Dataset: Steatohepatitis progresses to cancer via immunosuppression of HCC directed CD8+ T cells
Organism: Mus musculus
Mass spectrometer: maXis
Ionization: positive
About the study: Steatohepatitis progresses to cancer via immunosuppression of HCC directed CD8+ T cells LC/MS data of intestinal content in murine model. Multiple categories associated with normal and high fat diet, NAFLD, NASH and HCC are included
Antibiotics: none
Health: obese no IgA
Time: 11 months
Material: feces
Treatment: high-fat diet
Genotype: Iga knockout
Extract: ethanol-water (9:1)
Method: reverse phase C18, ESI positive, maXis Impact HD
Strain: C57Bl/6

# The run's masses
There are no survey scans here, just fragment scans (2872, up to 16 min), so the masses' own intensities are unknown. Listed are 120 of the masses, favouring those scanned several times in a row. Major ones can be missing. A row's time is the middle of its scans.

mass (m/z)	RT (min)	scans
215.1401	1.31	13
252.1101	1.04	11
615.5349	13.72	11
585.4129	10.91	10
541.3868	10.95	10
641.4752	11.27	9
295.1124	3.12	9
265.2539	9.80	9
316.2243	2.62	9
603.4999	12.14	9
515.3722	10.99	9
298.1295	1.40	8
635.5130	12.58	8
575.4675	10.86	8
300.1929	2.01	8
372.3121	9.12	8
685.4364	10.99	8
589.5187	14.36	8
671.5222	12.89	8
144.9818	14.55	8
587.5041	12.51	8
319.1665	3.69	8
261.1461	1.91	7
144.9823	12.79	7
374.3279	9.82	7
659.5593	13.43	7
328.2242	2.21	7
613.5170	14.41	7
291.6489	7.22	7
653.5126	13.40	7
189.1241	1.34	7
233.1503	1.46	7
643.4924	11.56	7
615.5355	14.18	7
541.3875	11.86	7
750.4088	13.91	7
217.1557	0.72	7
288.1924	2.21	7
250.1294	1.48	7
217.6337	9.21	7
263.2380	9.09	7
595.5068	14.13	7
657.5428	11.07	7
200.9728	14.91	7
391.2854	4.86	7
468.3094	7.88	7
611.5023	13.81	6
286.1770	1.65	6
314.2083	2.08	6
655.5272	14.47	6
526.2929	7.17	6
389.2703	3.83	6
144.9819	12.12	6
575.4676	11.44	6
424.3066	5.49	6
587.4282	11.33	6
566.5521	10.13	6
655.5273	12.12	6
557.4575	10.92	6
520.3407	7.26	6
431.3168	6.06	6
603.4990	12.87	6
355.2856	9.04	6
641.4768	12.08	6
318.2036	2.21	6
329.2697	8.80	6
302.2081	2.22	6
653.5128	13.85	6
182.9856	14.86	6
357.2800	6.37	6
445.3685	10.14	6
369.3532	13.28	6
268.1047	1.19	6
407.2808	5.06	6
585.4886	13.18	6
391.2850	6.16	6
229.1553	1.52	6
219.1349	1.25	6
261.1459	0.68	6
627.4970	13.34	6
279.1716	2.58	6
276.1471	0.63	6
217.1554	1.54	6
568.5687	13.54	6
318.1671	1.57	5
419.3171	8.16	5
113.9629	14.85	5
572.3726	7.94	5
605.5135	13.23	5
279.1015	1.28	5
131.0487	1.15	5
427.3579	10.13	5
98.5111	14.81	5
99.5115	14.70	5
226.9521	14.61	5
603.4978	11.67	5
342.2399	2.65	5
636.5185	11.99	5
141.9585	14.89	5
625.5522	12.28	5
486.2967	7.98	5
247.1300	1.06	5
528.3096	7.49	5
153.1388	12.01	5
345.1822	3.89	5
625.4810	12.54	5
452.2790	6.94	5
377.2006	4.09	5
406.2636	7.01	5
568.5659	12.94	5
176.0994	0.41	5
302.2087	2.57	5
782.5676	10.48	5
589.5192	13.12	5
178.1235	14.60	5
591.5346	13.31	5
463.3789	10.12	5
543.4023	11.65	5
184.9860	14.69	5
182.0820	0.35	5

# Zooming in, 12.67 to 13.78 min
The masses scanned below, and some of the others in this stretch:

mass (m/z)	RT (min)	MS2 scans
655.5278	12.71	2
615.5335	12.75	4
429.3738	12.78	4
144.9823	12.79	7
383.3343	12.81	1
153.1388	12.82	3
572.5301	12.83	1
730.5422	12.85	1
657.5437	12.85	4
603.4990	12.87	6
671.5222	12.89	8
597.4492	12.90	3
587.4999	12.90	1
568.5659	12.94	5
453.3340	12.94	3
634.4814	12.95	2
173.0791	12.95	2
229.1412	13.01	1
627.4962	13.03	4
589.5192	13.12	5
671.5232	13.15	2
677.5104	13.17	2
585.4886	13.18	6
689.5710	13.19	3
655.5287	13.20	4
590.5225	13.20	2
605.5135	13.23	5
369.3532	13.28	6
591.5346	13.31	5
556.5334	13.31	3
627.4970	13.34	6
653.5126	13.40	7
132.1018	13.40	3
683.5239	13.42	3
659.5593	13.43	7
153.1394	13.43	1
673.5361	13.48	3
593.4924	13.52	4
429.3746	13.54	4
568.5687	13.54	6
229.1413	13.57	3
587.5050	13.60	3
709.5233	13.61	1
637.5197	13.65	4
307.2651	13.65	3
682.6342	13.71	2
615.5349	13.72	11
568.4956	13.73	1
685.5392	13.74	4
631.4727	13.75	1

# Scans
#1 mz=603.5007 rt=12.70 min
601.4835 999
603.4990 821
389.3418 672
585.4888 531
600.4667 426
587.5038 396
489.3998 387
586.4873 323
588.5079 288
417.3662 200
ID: Ion formula probably C38H67O5+. A better scan would help confirm this.

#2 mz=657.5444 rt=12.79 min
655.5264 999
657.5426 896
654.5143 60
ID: The ion is C40H74NaO5+.

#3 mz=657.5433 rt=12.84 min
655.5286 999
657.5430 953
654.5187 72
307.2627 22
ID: The ion is C40H74NaO5+.

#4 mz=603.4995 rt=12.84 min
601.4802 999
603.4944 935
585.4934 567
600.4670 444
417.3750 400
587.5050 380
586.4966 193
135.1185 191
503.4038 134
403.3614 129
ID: The ion is C38H67O5+.

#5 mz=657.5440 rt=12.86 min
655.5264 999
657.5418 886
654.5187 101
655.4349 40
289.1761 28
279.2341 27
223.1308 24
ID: Ion formula probably C40H74NaO5+. A better scan would help confirm this.

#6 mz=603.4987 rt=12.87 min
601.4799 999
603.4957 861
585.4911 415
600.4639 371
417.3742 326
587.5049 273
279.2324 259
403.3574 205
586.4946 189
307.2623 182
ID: Ion formula probably C38H67O5+.

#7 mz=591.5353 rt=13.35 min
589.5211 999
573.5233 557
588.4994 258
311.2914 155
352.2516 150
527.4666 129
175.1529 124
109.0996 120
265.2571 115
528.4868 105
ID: Ion formula probably C38H71O4+.

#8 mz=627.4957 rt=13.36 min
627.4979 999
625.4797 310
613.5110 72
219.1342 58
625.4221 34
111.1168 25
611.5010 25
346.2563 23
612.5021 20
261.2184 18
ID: Ion formula probably C38H68NaO5+. This ion alone may not settle the call.

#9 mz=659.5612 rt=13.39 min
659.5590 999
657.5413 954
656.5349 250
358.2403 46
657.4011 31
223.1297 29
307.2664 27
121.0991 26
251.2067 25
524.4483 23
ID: The ion is C42H75O5+. A better scan would help confirm this.

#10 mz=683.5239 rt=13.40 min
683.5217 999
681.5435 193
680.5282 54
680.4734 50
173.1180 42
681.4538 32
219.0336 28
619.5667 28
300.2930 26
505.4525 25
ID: Ion formula probably C43H71O6+. A better scan would help confirm this.

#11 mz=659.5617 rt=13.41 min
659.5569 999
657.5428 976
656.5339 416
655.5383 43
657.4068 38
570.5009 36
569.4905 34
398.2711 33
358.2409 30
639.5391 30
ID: The ion is C42H75O5+. A better scan would help confirm this.

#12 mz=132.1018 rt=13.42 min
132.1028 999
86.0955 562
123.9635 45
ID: C6H14NO2+; most likely C6H13NO2 as [M+H]+. No structure assigned. A better scan would help confirm this.
Candidates for C6H13NO2 [M+H]+, with the chance of each: Isoleucine, CCC(C)C(N)C(=O)O (25%); Leucine, CC(C)CC(N)C(=O)O (3%); other (72%)

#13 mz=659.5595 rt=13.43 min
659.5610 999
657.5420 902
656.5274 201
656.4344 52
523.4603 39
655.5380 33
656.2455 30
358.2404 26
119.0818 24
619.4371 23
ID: Ion formula probably C42H75O5+. A better scan would help confirm this.

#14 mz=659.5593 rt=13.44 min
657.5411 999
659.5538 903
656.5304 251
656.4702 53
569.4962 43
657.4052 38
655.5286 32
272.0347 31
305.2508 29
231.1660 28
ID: Formula candidates: C37H75N2O7+, score 0.19.

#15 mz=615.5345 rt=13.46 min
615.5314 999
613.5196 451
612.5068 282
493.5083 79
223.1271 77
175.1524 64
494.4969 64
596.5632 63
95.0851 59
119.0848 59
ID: Ion formula probably C40H71O4+. A better scan would help confirm this.

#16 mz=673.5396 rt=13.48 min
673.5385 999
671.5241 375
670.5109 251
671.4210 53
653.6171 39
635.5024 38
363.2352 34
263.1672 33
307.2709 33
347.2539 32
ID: Ion formula probably C42H73O6+. A better scan would help confirm this.

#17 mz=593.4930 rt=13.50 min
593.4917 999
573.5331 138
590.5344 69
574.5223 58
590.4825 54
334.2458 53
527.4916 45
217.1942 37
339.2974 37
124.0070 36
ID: Ion formula probably C38H66NaO3+. This ion alone may not settle the call.

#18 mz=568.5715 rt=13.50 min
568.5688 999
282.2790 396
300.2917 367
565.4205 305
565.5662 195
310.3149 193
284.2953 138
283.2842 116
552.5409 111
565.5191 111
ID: Ion formula probably C36H74NO3+. A better scan would help confirm this.

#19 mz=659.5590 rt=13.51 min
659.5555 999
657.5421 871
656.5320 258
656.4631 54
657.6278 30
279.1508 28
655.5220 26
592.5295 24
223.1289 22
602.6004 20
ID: Reads as inorganic or metal-containing ion.

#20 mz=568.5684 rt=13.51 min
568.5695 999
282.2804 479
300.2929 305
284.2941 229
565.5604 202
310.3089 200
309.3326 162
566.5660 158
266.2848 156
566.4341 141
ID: Assigned product ions: 284.2941 C18H38NO+, 282.2804 C18H36NO+. Ion formula probably C36H74NO3+.

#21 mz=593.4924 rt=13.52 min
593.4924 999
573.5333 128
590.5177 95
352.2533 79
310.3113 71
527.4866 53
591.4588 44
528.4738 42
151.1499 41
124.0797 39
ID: Ion formula probably C38H66NaO3+. This ion alone may not settle the call.

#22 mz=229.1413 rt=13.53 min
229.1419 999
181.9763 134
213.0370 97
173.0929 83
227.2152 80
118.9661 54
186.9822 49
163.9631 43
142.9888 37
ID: Ion formula probably C10H22NaO4+.

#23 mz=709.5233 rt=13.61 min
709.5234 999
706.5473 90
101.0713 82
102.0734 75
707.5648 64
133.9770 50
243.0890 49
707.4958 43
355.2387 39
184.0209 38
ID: Low-mass fragments fit 101.0713 C4H9N2O+.

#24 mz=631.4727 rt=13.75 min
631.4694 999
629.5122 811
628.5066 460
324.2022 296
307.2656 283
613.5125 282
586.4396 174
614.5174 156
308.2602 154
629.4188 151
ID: Unassigned.

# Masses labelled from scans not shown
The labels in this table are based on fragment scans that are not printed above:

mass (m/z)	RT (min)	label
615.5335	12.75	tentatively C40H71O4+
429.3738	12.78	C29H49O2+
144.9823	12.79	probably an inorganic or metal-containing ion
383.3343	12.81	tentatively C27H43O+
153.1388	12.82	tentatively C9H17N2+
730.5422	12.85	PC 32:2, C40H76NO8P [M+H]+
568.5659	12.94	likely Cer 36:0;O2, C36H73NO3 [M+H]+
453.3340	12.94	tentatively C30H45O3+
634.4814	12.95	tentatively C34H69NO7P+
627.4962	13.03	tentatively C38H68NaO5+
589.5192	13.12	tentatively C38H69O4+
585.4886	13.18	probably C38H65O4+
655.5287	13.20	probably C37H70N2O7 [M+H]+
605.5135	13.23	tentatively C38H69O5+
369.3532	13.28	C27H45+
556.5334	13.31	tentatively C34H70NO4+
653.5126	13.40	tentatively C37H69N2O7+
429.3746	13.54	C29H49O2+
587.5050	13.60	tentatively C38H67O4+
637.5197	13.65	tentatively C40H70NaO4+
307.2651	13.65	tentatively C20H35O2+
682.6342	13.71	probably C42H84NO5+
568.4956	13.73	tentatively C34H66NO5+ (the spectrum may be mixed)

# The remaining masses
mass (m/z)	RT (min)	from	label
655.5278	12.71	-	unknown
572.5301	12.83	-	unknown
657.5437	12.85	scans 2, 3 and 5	probably C40H74NaO5+
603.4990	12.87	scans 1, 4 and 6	tentatively C38H67O5+
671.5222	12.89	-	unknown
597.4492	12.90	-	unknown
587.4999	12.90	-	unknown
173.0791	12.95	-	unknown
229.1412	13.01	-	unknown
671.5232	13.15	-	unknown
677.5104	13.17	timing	probably [M+Na]+ of the molecule that gives 655.5287 (C37H70N2O7)
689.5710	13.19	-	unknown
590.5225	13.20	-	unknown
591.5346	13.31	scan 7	tentatively C38H71O4+
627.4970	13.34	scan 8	tentatively C38H68NaO5+
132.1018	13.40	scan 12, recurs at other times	probably C6H13NO2 [M+H]+ (perhaps background, or a peak's tail)
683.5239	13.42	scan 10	tentatively C43H71O6+
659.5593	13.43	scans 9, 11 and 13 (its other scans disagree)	probably C42H75O5+
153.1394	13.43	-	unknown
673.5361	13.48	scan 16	tentatively C42H73O6+
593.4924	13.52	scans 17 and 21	tentatively C38H66NaO3+
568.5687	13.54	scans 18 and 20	tentatively C36H74NO3+
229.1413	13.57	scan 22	tentatively C10H22NaO4+
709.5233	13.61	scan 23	unknown
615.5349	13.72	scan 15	tentatively C40H71O4+
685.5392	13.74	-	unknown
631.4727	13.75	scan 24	unknown

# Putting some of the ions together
- At 13.20 min, 2 masses probably come from one molecule, C37H70N2O7: 655.5287 [M+H]+ and 677.5104 [M+Na]+.